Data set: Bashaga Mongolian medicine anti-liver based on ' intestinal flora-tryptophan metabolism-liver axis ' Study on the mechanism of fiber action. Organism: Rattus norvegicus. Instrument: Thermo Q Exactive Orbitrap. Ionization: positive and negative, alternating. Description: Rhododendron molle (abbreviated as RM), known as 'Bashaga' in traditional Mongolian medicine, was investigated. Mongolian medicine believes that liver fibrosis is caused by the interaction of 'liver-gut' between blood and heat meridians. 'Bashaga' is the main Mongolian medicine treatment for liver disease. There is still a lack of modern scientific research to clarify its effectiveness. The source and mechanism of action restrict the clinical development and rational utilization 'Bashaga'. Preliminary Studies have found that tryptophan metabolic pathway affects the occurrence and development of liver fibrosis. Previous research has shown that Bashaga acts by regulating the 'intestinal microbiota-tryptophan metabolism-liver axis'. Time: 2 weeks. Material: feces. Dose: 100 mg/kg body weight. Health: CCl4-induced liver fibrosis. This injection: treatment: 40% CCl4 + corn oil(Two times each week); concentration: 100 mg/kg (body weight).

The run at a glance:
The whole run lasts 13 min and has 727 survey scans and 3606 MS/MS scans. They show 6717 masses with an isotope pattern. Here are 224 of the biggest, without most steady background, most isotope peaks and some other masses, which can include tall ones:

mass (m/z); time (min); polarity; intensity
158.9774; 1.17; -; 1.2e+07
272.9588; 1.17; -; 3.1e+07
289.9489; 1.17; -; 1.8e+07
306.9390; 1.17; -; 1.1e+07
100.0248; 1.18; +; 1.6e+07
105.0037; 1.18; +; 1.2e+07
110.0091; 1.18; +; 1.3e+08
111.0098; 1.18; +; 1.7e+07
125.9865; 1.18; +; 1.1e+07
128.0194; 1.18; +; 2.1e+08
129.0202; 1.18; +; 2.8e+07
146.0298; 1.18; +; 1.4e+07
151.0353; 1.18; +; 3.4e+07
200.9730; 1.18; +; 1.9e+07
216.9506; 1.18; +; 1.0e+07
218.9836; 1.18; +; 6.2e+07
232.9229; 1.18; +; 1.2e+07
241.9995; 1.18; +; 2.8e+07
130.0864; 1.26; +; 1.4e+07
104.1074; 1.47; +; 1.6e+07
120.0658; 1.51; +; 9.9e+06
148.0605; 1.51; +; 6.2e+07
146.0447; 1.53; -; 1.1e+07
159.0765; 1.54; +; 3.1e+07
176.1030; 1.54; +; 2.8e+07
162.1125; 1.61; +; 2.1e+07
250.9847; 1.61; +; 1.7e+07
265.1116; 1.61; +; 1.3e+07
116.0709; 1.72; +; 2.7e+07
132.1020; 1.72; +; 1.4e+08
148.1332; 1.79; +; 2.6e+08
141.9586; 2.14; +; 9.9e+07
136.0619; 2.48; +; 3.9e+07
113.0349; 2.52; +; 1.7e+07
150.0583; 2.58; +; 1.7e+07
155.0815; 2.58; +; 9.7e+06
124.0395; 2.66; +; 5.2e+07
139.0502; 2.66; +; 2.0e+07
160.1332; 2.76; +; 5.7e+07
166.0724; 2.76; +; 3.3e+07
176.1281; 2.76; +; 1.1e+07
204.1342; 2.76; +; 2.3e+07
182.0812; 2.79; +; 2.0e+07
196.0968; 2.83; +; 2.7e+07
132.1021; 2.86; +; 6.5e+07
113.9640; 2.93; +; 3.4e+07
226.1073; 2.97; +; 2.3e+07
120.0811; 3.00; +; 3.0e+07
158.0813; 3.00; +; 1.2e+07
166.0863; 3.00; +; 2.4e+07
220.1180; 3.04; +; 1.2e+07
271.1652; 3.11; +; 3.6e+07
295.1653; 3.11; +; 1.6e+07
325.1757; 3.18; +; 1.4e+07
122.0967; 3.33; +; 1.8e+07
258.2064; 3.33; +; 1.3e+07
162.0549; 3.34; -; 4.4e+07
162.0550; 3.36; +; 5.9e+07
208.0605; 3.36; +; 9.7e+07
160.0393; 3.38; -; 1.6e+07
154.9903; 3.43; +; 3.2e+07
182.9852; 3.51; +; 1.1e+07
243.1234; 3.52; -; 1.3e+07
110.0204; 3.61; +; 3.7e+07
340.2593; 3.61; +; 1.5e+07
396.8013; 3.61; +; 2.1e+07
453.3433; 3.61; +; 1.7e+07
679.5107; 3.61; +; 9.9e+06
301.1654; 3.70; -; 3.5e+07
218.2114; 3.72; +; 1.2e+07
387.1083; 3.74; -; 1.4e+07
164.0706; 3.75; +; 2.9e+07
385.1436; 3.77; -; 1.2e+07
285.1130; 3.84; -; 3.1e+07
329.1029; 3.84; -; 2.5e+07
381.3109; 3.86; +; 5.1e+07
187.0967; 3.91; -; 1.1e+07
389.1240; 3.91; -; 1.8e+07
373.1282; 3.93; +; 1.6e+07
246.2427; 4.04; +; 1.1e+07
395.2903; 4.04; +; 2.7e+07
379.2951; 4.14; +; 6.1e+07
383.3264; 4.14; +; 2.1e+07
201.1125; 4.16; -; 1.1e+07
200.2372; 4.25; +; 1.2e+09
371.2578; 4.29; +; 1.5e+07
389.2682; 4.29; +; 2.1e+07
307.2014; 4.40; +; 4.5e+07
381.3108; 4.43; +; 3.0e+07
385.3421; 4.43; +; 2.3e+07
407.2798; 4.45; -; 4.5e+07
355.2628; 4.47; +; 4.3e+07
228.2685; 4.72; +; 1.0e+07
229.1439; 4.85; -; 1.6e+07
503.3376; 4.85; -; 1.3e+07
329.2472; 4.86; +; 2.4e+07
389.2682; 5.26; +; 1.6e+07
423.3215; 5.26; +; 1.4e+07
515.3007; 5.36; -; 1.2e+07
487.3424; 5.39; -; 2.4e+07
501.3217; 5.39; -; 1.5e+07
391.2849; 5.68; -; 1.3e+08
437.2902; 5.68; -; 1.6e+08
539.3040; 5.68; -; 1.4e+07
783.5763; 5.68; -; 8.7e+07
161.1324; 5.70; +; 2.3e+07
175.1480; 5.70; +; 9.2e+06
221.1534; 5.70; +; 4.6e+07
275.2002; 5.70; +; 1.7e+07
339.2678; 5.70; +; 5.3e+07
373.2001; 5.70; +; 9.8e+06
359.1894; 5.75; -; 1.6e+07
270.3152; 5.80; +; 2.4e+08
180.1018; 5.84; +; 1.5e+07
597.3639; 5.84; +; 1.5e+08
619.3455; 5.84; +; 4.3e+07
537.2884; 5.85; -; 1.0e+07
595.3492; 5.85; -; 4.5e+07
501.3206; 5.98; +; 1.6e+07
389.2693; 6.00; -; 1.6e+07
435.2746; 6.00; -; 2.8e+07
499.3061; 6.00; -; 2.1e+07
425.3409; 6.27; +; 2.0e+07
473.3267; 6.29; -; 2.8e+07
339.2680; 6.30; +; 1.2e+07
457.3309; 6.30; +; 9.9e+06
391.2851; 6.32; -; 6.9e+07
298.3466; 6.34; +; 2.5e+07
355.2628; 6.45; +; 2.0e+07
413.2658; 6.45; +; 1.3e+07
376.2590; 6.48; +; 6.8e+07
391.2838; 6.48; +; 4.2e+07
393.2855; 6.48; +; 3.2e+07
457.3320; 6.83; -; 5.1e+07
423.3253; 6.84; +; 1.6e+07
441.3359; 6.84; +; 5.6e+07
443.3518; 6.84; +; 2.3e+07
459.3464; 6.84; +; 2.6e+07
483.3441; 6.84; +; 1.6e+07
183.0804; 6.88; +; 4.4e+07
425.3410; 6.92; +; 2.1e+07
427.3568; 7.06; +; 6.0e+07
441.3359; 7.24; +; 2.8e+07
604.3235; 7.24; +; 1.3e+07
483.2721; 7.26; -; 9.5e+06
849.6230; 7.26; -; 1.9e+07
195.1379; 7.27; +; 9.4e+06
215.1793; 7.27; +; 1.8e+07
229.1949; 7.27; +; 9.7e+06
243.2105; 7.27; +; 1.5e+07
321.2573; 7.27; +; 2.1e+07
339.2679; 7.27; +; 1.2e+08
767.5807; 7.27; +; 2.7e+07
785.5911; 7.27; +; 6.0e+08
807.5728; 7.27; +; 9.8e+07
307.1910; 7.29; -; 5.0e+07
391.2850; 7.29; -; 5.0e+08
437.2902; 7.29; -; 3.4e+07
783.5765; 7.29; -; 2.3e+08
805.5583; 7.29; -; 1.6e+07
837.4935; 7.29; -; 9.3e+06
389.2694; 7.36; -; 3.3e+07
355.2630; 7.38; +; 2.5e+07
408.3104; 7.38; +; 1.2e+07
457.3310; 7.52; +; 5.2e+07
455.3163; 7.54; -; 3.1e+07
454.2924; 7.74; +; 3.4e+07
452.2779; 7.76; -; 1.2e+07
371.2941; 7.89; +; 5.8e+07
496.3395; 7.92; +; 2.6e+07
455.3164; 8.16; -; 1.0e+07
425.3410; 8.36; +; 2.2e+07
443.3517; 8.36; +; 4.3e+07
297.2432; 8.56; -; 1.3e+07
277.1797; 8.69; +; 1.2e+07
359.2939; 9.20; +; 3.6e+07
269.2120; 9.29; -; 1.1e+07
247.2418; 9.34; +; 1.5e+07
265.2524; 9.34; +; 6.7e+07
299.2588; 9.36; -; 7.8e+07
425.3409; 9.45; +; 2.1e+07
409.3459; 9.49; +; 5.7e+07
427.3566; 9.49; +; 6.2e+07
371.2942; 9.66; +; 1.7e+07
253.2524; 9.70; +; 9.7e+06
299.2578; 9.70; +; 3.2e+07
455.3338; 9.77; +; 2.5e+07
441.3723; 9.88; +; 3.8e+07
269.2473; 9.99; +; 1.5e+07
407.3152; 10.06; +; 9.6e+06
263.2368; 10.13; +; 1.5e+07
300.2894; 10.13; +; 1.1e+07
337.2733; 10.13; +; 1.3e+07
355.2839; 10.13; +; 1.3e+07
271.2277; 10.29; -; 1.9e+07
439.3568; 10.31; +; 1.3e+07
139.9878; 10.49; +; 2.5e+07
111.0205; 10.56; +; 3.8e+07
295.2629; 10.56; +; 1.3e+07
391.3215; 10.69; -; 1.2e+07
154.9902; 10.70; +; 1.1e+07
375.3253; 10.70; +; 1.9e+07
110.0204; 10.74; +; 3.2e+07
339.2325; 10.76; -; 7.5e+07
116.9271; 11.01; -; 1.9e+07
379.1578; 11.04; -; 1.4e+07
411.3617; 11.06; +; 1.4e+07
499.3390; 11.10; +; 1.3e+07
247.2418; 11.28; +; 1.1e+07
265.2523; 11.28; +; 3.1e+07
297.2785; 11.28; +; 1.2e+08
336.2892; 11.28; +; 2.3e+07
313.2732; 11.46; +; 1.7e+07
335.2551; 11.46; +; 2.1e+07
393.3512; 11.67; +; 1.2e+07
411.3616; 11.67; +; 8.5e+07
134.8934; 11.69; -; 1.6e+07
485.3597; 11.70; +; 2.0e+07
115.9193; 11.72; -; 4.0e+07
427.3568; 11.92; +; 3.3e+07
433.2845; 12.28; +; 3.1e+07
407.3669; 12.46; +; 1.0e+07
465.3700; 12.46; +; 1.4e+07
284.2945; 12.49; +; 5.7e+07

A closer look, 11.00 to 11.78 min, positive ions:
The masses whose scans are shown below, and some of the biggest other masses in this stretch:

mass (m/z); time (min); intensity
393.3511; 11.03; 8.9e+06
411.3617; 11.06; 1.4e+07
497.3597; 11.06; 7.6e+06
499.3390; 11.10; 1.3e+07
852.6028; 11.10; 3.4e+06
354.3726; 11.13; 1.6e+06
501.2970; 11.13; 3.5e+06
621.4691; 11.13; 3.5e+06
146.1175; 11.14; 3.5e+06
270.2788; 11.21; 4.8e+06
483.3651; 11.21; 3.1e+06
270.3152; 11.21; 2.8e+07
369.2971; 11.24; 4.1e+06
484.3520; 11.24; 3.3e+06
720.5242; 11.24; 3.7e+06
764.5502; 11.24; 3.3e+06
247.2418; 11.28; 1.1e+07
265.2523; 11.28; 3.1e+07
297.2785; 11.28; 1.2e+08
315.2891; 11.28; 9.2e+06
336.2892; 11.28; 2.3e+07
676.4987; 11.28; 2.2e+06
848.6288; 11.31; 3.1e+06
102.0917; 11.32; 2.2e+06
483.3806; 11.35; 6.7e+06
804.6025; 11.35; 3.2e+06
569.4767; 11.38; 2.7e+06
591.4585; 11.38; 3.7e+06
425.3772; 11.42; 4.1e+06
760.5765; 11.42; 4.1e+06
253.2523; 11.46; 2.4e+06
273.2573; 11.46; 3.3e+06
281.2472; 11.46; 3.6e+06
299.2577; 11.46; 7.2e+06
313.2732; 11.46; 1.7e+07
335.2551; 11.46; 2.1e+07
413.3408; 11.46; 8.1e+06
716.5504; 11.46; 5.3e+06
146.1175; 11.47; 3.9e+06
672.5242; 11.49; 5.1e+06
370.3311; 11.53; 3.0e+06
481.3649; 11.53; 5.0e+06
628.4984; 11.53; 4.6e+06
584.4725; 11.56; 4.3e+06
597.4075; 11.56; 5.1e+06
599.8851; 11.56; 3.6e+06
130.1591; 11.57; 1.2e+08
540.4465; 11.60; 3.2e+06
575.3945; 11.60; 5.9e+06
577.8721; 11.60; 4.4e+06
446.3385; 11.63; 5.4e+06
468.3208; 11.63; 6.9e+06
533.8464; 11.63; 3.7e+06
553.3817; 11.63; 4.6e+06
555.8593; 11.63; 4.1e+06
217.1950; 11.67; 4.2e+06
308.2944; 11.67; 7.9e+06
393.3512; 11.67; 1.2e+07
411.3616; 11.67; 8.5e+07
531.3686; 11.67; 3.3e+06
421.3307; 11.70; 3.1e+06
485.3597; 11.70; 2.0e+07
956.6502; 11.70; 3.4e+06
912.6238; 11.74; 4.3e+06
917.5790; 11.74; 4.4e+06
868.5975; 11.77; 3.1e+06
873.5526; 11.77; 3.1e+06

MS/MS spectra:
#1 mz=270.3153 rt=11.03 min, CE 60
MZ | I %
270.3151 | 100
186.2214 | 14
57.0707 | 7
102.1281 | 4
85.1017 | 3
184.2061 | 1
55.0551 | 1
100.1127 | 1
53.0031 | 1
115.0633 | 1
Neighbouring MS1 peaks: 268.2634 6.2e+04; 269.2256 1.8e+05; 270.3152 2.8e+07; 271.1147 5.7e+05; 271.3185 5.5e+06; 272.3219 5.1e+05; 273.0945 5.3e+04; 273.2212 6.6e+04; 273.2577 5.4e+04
The ion is C18H40N+. Confidence 1.00. Likely class: Organonitrogen compounds.
Peaks: 55.0551: C4H7+; 57.0707: C4H9+; 85.1017: C6H13+; 100.1127: C6H14N+; 102.1281: C6H16N+; 184.2061: C12H26N+ (loss of C6H14); 186.2214: C12H28N+ (loss of C6H12); 270.3151: precursor

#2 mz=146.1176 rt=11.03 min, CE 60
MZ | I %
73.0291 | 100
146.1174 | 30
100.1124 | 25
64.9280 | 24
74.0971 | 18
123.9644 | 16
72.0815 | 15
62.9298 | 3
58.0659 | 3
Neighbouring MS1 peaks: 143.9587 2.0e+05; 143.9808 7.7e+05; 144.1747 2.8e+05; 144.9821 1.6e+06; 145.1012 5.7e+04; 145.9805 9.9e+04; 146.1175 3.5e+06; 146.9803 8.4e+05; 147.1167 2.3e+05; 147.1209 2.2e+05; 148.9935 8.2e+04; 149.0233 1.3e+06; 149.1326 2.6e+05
The ion is C7H16NO2+. Confidence 1.00.
Peaks: 72.0815: C4H10N+ (loss of C3H6O2); 73.0291: C3H5O2+ (loss of C4H11N); 74.0971: C4H12N+ (loss of C3H4O2); 100.1124: C6H14N+ (loss of CH2O2); 146.1174: precursor

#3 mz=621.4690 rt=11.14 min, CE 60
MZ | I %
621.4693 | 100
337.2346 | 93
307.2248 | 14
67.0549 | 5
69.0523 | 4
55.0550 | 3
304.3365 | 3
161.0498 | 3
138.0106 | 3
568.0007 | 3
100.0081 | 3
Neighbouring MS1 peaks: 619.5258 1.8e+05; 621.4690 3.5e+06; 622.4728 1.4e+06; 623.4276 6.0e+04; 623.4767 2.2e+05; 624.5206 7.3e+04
Best ion formula, uncertain: C35H66NaO7+.

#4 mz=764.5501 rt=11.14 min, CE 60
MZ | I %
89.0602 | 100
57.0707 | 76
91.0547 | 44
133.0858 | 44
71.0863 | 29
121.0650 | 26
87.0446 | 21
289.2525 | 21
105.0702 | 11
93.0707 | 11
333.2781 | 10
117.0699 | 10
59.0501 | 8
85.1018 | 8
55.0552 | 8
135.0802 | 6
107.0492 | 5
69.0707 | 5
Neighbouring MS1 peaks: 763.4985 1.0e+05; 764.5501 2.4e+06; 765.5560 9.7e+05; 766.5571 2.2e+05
Ion C40H78NO12+, likely [M+NH4]+ of C40H74O12; structure open. Confidence 0.89.
Chance of each structure for C40H74O12 [M+NH4]+: CCCCCCCCCCCCc1ccc(OCCOCCOCCOCCOCCOCCOCCOCCOCCOCCOCCO)cc1 (in silico) (0.15); other (0.85)
Peaks: 55.0552: C4H7+; 57.0707: C4H9+; 59.0501: C3H7O+; 69.0707: C5H9+; 71.0863: C5H11+; 85.1018: C6H13+; 87.0446: C4H7O2+; 89.0602: C4H9O2+; 91.0547: C7H7+; 93.0707: C7H9+; 105.0702: C8H9+; 107.0492: C7H7O+; 117.0699: C9H9+; 121.0650: C8H9O+; 133.0858: C6H13O3+; 135.0802: C9H11O+

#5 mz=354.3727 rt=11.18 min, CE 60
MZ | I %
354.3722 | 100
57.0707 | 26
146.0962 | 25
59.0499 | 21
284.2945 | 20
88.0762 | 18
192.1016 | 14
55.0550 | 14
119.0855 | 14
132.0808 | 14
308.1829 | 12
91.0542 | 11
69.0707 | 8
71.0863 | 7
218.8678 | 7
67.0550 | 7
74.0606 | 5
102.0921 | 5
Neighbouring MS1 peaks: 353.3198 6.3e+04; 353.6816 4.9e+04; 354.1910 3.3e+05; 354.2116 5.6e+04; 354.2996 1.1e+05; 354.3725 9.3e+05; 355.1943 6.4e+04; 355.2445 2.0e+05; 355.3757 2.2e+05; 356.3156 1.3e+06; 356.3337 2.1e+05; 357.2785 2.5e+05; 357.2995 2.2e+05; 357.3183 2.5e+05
Low-mass fragments fit 132.0808 C9H10N+, 102.0921 C5H12NO+, 91.0542 C7H7+, 88.0762 C4H10NO+, 74.0606 C3H8NO+, 71.0863 C5H11+. Commonly read as 91.0542 (benzyl or tropylium), though other structures fit.

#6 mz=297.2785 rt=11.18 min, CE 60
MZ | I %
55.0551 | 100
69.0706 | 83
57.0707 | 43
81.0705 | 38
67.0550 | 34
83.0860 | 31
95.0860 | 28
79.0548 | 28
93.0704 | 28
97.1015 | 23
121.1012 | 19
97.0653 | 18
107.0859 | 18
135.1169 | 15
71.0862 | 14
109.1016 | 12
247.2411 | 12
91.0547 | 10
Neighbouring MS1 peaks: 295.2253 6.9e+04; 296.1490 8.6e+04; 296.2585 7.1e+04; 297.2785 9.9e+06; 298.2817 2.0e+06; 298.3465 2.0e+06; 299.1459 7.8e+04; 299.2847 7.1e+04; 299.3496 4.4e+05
Tentatively the lipid FA 18:1 methyl ester (C19H36O2, [M+H]+). Confidence 0.64.
Peaks: 55.0551: C4H7+; 57.0707: C4H9+; 67.0550: C5H7+; 69.0706: C5H9+; 71.0862: C5H11+; 79.0548: C6H7+; 81.0705: C6H9+; 83.0860: C6H11+; 91.0547: C7H7+; 93.0704: C7H9+; 95.0860: C7H11+; 97.0653: C6H9O+; 97.1015: C7H13+; 107.0859: C8H11+; 109.1016: C8H13+; 121.1012: C9H13+; 135.1169: C10H15+

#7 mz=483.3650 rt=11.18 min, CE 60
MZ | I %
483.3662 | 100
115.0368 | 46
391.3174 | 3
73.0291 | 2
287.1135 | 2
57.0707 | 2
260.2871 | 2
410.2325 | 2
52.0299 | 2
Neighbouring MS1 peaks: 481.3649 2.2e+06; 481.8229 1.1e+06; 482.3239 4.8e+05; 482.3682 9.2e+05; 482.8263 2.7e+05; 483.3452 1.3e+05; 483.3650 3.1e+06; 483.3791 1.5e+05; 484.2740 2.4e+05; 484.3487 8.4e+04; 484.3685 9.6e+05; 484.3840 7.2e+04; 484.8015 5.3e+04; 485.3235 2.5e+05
Best ion formula, uncertain: C26H52NaO6+. Confidence 0.60.
Peaks: 57.0707: C4H9+; 73.0291: C3H5O2+; 115.0368: C3H8NaO3+; 483.3662: precursor

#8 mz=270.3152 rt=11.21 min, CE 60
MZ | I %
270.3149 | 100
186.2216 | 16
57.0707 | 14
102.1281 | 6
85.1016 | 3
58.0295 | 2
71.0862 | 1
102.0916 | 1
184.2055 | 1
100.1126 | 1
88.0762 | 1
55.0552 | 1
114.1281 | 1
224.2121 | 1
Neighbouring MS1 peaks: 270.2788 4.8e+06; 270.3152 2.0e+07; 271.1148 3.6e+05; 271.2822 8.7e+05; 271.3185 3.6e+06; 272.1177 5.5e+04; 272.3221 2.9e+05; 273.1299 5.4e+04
Low-mass fragments fit 102.1281 C6H16N+, 85.1016 C6H13+, 71.0862 C5H11+, 58.0295 C2H4NO+.

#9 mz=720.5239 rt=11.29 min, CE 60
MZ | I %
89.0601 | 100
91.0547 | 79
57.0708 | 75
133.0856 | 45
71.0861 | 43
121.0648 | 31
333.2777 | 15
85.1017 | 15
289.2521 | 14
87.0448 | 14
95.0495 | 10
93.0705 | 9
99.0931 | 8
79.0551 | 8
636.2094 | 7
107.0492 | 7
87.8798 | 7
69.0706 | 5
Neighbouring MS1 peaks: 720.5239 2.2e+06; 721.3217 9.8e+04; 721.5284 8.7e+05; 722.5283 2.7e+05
Ion C38H74NO11+, likely [M+NH4]+ of C38H70O11; structure open. Confidence 0.86.
Chance of each structure for C38H70O11 [M+NH4]+: CCCCCCCCCCCCc1ccc(OCCOCCOCCOCCOCCOCCOCCOCCOCCOCCO)cc1 (in silico) (0.17); other (0.83)
Peaks: 57.0708: C4H9+; 69.0706: C5H9+; 71.0861: C5H11+; 79.0551: C6H7+; 85.1017: C6H13+; 87.0448: C4H7O2+; 91.0547: C7H7+; 93.0705: C7H9+; 95.0495: C6H7O+; 107.0492: C7H7O+; 121.0648: C8H9O+

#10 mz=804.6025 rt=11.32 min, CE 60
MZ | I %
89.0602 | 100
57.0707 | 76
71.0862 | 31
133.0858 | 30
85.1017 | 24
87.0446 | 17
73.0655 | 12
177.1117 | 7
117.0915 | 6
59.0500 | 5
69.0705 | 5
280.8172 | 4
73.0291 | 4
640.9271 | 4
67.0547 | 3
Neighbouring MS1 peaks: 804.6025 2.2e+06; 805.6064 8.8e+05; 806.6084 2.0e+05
[M+NH4]+ of C40H82O14; a weak lead is CCCCCCCCCCCCCCOCCOCCOCCOCCOCCOCCOCCOCCOCCOCCOCCOCCOCCO or something close to it. Confidence 0.51. Likely class: Organooxygen compounds.
Peaks: 57.0707: C4H9+; 59.0500: C3H7O+; 69.0705: C5H9+; 71.0862: C5H11+; 73.0291: C3H5O2+; 73.0655: C4H9O+; 85.1017: C6H13+; 87.0446: C4H7O2+; 89.0602: C4H9O2+; 117.0915: C6H13O2+; 133.0858: C6H13O3+

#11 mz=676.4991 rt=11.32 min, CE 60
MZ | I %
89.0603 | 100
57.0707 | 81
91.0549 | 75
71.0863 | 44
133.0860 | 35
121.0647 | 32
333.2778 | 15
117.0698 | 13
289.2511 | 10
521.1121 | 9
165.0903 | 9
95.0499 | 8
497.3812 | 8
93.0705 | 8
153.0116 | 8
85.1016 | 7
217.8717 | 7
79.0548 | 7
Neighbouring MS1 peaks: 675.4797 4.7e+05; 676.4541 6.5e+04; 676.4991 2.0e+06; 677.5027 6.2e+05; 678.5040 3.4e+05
Ion C36H70NO10+, likely [M+NH4]+ of C36H66O10; structure open. Confidence 0.91. Likely class: Phenol ethers.
Chance of each structure for C36H66O10 [M+NH4]+: CCCCCCCCCCCCc1ccc(OCCOCCOCCOCCOCCOCCOCCOCCOCCO)cc1 (0.47); CCCCCCCCCCc1ccc(OCCCCOCCOCCOCCOCCOCCOCCOCCOCCO)cc1 (in silico) (0.03); other (0.50)
Peaks: 57.0707: C4H9+; 71.0863: C5H11+; 79.0548: C6H7+; 85.1016: C6H13+; 91.0549: C7H7+; 93.0705: C7H9+; 95.0499: C6H7O+; 117.0698: C9H9+; 121.0647: C8H9O+

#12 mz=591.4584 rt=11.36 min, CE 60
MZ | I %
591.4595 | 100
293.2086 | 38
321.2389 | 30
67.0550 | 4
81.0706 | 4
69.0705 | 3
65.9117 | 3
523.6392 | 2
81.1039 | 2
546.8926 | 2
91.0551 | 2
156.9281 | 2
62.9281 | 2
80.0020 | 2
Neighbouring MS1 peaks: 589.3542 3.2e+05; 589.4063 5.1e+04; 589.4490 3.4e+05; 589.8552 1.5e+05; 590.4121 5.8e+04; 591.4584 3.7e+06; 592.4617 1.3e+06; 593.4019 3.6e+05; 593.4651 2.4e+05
Best ion formula, uncertain: C34H64NaO6+. Another ion of the same compound would help confirm this.

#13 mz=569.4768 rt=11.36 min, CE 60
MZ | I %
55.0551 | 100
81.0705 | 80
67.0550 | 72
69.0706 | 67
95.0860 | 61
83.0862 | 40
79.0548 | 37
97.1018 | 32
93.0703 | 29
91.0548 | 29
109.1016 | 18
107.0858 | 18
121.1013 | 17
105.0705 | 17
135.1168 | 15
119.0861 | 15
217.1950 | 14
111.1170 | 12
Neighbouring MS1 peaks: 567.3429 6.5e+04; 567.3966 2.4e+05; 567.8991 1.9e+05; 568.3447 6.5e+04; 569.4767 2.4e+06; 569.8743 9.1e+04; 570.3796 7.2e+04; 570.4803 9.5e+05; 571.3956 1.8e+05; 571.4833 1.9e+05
Best ion formula, uncertain: C34H65O6+. Confidence 0.85.
Peaks: 55.0551: C4H7+; 67.0550: C5H7+; 69.0706: C5H9+; 79.0548: C6H7+; 81.0705: C6H9+; 83.0862: C6H11+; 91.0548: C7H7+; 93.0703: C7H9+; 95.0860: C7H11+; 97.1018: C7H13+; 105.0705: C8H9+; 107.0858: C8H11+; 109.1016: C8H13+; 111.1170: C8H15+; 119.0861: C9H11+; 121.1013: C9H13+; 135.1168: C10H15+; 217.1950: C16H25+

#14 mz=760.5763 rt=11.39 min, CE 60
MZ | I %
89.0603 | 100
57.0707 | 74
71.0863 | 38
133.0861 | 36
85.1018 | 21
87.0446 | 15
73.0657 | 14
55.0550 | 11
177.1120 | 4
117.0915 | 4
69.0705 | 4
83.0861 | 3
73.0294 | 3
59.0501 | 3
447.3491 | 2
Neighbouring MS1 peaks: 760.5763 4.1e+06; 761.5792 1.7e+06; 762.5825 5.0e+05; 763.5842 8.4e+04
[M+NH4]+ of C38H78O13; a weak lead is CCCCCCCCCCCCCCOCCOCCOCCOCCOCCOCCOCCOCCOCCOCCOCCOCCO or something close to it. Confidence 0.52. Likely class: Organooxygen compounds.
Peaks: 55.0550: C4H7+; 57.0707: C4H9+; 69.0705: C5H9+; 71.0863: C5H11+; 73.0657: C4H9O+; 85.1018: C6H13+; 87.0446: C4H7O2+; 89.0603: C4H9O2+; 117.0915: C6H13O2+; 133.0861: C6H13O3+; 177.1120: C8H17O4+

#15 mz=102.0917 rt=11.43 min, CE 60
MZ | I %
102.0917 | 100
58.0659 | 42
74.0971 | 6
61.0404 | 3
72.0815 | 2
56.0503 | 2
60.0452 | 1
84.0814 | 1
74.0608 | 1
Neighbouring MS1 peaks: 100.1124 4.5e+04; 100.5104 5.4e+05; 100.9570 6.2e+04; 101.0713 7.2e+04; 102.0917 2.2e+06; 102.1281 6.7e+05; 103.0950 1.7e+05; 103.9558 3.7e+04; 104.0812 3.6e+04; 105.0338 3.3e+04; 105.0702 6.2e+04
The ion is C5H12NO+. Confidence 1.00.
Peaks: 56.0503: C3H6N+ (loss of C2H6O); 58.0659: C3H8N+ (loss of C2H4O); 72.0815: C4H10N+ (loss of CH2O); 74.0971: C4H12N+ (loss of CO); 102.0917: precursor

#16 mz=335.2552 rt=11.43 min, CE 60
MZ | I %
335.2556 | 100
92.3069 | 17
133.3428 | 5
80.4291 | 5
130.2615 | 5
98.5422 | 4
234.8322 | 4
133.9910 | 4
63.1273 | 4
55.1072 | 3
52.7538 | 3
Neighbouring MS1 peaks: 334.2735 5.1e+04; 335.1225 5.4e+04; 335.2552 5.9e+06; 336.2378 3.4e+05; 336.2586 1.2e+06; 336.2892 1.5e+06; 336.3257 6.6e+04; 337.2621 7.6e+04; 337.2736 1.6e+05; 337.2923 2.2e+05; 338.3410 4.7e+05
The ion is C19H36NaO3+. Another ion of the same compound would help confirm this.

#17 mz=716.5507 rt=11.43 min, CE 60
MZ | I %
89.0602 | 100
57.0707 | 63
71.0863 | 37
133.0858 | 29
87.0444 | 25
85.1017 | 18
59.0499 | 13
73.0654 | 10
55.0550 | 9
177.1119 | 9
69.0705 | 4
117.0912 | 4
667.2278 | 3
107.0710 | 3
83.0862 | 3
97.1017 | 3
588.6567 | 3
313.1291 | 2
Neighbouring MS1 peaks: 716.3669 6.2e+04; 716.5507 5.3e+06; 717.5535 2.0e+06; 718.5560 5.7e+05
[M+NH4]+ of C36H74O12; a weak lead is CCCCCCCCCCCCCCOCCOCCOCCOCCOCCOCCOCCOCCOCCOCCOCCO or something close to it. Confidence 0.56. Likely class: Organooxygen compounds.
Peaks: 55.0550: C4H7+; 57.0707: C4H9+; 59.0499: C3H7O+; 69.0705: C5H9+; 71.0863: C5H11+; 73.0654: C4H9O+; 85.1017: C6H13+; 87.0444: C4H7O2+; 89.0602: C4H9O2+; 133.0858: C6H13O3+; 177.1119: C8H17O4+

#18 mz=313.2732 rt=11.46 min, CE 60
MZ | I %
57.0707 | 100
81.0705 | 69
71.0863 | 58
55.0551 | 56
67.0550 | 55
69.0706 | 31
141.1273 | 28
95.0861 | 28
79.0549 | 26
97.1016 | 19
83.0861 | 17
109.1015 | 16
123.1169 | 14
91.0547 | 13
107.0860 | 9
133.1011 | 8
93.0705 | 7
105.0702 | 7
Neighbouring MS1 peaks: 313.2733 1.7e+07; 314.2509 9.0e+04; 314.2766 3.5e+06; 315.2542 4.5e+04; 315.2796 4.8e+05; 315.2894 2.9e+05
Ion C19H37O3+, likely [M+H]+ of C19H36O3; structure open. Confidence 0.84. Likely class: Fatty Acyls.
Chance of each structure for C19H36O3 [M+H]+: Methyl 10-oxooctadecanoate, CCCCCCCCC(=O)CCCCCCCCC(=O)OC (0.10); other (0.90)
Peaks: 55.0551: C4H7+; 57.0707: C4H9+; 67.0550: C5H7+; 69.0706: C5H9+; 71.0863: C5H11+; 79.0549: C6H7+; 81.0705: C6H9+; 83.0861: C6H11+; 91.0547: C7H7+; 93.0705: C7H9+; 95.0861: C7H11+; 97.1016: C7H13+; 105.0702: C8H9+; 107.0860: C8H11+; 109.1015: C8H13+; 123.1169: C9H15+; 133.1011: C10H13+; 141.1273: C9H17O+

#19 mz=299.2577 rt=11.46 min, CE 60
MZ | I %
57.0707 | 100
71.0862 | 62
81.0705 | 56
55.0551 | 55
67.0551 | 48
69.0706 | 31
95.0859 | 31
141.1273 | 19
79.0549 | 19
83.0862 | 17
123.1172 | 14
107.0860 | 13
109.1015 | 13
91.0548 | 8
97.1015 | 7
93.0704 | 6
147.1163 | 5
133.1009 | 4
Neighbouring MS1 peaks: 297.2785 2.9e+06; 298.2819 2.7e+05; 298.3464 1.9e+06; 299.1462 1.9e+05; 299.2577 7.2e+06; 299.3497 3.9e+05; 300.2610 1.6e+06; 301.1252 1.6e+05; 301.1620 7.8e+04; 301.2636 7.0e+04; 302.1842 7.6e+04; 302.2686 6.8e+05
Ion C18H35O3+, likely [M+H]+ of C18H34O3; structure open. Confidence 0.79. Likely class: Fatty Acyls.
Peaks: 55.0551: C4H7+; 57.0707: C4H9+; 67.0551: C5H7+; 69.0706: C5H9+; 71.0862: C5H11+; 79.0549: C6H7+; 81.0705: C6H9+; 83.0862: C6H11+; 91.0548: C7H7+; 93.0704: C7H9+; 95.0859: C7H11+; 97.1015: C7H13+; 107.0860: C8H11+; 109.1015: C8H13+; 123.1172: C9H15+; 141.1273: C9H17O+

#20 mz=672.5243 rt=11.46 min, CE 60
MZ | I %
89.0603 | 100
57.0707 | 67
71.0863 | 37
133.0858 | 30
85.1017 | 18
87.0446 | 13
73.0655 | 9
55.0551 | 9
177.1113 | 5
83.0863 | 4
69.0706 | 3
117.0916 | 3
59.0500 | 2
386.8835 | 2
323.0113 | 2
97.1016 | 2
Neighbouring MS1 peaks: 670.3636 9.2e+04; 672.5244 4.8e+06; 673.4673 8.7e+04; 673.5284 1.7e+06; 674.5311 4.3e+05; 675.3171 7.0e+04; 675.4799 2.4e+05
[M+NH4]+ of C34H70O11; a weak lead is CCCCCCCCCCCCCCOCCOCCOCCOCCOCCOCCOCCOCCOCCOCCO or something close to it. Confidence 0.60. Likely class: Organooxygen compounds.
Peaks: 55.0551: C4H7+; 57.0707: C4H9+; 71.0863: C5H11+; 73.0655: C4H9O+; 83.0863: C6H11+; 85.1017: C6H13+; 87.0446: C4H7O2+; 89.0603: C4H9O2+; 133.0858: C6H13O3+

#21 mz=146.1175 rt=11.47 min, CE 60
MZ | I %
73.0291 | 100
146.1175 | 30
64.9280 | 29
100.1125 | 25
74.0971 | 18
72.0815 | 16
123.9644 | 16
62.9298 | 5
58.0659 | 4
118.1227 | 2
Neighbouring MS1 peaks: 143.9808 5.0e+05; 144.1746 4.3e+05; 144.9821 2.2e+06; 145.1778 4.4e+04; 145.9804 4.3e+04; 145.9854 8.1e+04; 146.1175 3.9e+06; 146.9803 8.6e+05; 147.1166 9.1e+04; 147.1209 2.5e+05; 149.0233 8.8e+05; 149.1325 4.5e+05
The ion is C7H16NO2+. Confidence 1.00.
Peaks: 58.0659: C3H8N+ (loss of C4H8O2); 72.0815: C4H10N+ (loss of C3H6O2); 73.0291: C3H5O2+ (loss of C4H11N); 74.0971: C4H12N+ (loss of C3H4O2); 100.1125: C6H14N+ (loss of CH2O2); 146.1175: precursor

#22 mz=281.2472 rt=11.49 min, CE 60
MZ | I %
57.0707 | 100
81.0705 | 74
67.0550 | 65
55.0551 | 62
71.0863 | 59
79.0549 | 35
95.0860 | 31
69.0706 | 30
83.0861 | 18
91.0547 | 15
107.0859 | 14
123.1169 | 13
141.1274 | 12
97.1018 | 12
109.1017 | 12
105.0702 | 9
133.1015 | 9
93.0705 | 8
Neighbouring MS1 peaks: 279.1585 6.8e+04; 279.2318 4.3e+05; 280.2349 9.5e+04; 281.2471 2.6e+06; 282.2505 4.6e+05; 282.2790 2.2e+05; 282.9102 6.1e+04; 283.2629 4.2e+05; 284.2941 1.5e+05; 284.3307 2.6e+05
The ion is C18H33O2+. Confidence 1.00. Likely class: Fatty Acyls.
Peaks: 55.0551: C4H7+; 57.0707: C4H9+; 67.0550: C5H7+; 69.0706: C5H9+; 71.0863: C5H11+; 79.0549: C6H7+; 81.0705: C6H9+; 83.0861: C6H11+; 91.0547: C7H7+; 93.0705: C7H9+; 95.0860: C7H11+; 97.1018: C7H13+; 105.0702: C8H9+; 107.0859: C8H11+; 109.1017: C8H13+; 123.1169: C9H15+; 133.1015: C10H13+; 141.1274: C9H17O+

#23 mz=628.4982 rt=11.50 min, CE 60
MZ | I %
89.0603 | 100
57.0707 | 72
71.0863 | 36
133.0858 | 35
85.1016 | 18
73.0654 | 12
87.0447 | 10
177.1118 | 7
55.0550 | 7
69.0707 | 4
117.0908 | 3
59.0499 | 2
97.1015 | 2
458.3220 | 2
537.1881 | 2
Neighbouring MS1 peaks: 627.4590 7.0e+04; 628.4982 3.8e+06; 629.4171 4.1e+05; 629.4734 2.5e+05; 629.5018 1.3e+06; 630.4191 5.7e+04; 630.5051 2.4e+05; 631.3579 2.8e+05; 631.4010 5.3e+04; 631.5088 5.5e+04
Ion C32H70NO10+, likely [M+NH4]+ of C32H66O10; structure open. Confidence 0.96. Likely class: Organooxygen compounds.
Peaks: 55.0550: C4H7+; 57.0707: C4H9+; 71.0863: C5H11+; 73.0654: C4H9O+; 85.1016: C6H13+; 87.0447: C4H7O2+; 89.0603: C4H9O2+; 133.0858: C6H13O3+

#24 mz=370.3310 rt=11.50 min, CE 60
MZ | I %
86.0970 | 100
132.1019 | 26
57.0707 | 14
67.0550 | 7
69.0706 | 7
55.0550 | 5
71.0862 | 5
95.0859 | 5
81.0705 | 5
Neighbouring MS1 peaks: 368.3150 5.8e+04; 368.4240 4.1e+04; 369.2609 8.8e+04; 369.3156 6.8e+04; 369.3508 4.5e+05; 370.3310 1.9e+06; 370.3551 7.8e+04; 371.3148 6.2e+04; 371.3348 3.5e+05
Ion C22H44NO3+, likely [M+H]+ of C22H43NO3; structure open. Confidence 0.98. Likely class: Carboxylic acids and derivatives.
Peaks: 55.0550: C4H7+; 57.0707: C4H9+; 67.0550: C5H7+; 69.0706: C5H9+; 71.0862: C5H11+; 81.0705: C6H9+; 86.0970: C5H12N+; 95.0859: C7H11+; 132.1019: C6H14NO2+

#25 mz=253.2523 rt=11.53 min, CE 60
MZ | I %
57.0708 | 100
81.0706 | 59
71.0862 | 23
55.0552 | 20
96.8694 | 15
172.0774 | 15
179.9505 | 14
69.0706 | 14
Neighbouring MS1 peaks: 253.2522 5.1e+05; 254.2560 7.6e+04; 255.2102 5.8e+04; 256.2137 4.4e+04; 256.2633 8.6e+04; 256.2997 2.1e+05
[M+H-H2O]+ of C17H34O2; a weak lead is FA 17:0, CCCCCCCCCCCCCCCCC(=O)O or something close to it. Confidence 0.61. Likely class: Fatty Acyls.
Peaks: 55.0552: C4H7+; 57.0708: C4H9+; 69.0706: C5H9+; 71.0862: C5H11+; 81.0706: C6H9+

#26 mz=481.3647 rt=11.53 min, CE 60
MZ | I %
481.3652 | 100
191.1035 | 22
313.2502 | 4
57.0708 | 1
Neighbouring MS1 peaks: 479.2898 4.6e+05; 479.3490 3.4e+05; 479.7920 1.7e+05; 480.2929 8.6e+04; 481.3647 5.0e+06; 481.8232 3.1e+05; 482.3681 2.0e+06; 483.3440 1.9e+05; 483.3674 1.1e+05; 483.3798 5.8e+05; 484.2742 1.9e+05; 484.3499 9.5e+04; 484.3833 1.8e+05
Best ion formula, uncertain: C30H50NaO3+. A better scan would help confirm this.

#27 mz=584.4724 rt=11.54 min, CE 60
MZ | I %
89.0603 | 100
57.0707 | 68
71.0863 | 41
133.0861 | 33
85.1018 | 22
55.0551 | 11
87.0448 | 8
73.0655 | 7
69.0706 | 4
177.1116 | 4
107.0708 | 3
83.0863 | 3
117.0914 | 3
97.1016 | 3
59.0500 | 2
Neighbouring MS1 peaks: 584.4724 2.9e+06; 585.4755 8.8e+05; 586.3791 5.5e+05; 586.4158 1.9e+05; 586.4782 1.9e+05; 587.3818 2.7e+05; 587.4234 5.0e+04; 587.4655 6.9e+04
[M+NH4]+ of C30H62O9; a weak lead is CCCCCCCCCCCCCCOCCOCCOCCOCCOCCOCCOCCOCCO or something close to it. Confidence 0.60. Likely class: Organooxygen compounds.
Peaks: 55.0551: C4H7+; 57.0707: C4H9+; 69.0706: C5H9+; 71.0863: C5H11+; 73.0655: C4H9O+; 85.1018: C6H13+; 87.0448: C4H7O2+; 89.0603: C4H9O2+; 133.0861: C6H13O3+

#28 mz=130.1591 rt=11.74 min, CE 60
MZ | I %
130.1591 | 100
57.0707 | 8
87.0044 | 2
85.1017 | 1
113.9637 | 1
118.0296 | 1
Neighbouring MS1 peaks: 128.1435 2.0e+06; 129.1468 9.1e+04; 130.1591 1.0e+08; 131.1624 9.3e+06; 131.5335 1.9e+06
The ion is C8H20N+. Confidence 0.97. Likely class: Organonitrogen compounds.
Peaks: 57.0707: C4H9+ (loss of C4H11N); 85.1017: C6H13+ (loss of C2H7N); 130.1591: precursor

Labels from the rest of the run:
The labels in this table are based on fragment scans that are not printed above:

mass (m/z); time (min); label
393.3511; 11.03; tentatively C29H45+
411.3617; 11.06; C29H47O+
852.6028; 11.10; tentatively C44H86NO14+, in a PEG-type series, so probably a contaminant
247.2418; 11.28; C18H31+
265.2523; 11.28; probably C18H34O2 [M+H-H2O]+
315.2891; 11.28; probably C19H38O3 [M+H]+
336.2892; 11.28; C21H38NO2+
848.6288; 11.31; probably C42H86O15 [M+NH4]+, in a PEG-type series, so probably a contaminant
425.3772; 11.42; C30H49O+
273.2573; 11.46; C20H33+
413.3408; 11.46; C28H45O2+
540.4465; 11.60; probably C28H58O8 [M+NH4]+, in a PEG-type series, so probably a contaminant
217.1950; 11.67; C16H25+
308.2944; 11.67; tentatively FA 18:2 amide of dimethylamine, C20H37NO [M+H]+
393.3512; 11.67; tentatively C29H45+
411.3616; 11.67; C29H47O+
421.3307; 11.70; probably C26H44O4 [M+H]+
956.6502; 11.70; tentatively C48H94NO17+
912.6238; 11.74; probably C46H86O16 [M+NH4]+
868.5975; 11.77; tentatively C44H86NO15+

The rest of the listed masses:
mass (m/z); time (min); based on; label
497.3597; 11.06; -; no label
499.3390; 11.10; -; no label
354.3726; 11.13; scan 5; no label
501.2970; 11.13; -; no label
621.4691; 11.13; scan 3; tentatively C35H66NaO7+
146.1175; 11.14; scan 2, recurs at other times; C7H16NO2+ (perhaps background, or a peak's tail)
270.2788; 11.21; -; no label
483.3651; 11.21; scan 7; tentatively C26H52NaO6+
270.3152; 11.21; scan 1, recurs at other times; C18H40N+ (perhaps background, or a peak's tail)
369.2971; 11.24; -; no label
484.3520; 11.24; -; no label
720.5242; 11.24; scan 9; probably C38H70O11 [M+NH4]+, in a PEG-type series, so probably a contaminant
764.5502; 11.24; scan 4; probably C40H74O12 [M+NH4]+, in a PEG-type series, so probably a contaminant
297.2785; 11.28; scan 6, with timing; tentatively FA 18:1 methyl ester, C19H36O2 [M+H]+, though it may just be [M+H-H2O]+ of the molecule that gives 315.2891 (C19H38O3)
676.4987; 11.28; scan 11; probably C36H66O10 [M+NH4]+, in a PEG-type series, so probably a contaminant
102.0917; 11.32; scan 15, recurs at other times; C5H12NO+ (perhaps background, or a peak's tail)
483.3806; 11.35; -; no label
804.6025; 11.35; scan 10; tentatively CCCCCCCCCCCCCCOCCOCCOCCOCCOCCOCCOCCOCCOCCOCCOCCOCCOCCO or an isomer, C40H82O14 [M+NH4]+, usually a lab contaminant
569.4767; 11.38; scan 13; tentatively C34H65O6+
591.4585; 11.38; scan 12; tentatively C34H64NaO6+
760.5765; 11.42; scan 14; tentatively CCCCCCCCCCCCCCOCCOCCOCCOCCOCCOCCOCCOCCOCCOCCOCCOCCO or an isomer, C38H78O13 [M+NH4]+, usually a lab contaminant
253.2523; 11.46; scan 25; tentatively FA 17:0 or an isomer, C17H34O2 [M+H-H2O]+
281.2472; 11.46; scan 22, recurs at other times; C18H33O2+ (perhaps background, or a peak's tail)
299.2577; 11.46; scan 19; probably C18H34O3 [M+H]+
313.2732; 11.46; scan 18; probably C19H36O3 [M+H]+
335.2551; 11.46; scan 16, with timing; probably [M+Na]+ of the molecule that gives 313.2732 (C19H36O3)
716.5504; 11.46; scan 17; tentatively CCCCCCCCCCCCCCOCCOCCOCCOCCOCCOCCOCCOCCOCCOCCOCCO or an isomer, C36H74O12 [M+NH4]+, usually a lab contaminant
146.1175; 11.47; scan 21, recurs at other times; C7H16NO2+ (perhaps background, or a peak's tail)
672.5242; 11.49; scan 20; tentatively CCCCCCCCCCCCCCOCCOCCOCCOCCOCCOCCOCCOCCOCCOCCO or an isomer, C34H70O11 [M+NH4]+, usually a lab contaminant
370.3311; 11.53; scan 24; probably C22H43NO3 [M+H]+
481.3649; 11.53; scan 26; tentatively C30H50NaO3+
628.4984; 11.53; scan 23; probably C32H66O10 [M+NH4]+, in a PEG-type series, so probably a contaminant
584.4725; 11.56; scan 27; tentatively CCCCCCCCCCCCCCOCCOCCOCCOCCOCCOCCOCCOCCO or an isomer, C30H62O9 [M+NH4]+, usually a lab contaminant
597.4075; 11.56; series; probably an ethoxylated polymer, in a series 44.026 Da apart in neutral mass
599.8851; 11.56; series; probably an ethoxylated polymer, in a series 44.026 Da apart in neutral mass
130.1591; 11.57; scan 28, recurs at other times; C8H20N+ (perhaps background, or a peak's tail)
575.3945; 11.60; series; probably an ethoxylated polymer, in a series 44.026 Da apart in neutral mass
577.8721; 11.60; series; probably an ethoxylated polymer, in a series 44.026 Da apart in neutral mass
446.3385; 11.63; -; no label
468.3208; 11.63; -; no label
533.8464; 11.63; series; probably an ethoxylated polymer, in a series 44.026 Da apart in neutral mass
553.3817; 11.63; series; probably an ethoxylated polymer, in a series 44.026 Da apart in neutral mass
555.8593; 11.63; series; probably an ethoxylated polymer, in a series 44.026 Da apart in neutral mass
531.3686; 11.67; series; probably an ethoxylated polymer, in a series 44.026 Da apart in neutral mass
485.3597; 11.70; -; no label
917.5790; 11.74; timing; probably [M+Na]+ of the molecule that gives 912.6238 (C46H86O16)
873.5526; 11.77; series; probably an ethoxylated polymer, in a series 44.026 Da apart in neutral mass

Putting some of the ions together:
- At 11.46 min, 2 masses probably come from one molecule, C19H36O3: 313.2732 [M+H]+ and 335.2551 [M+Na]+.
- At 11.74 min, 2 masses probably come from one molecule, C46H86O16: 912.6238 [M+NH4]+ and 917.5790 [M+Na]+.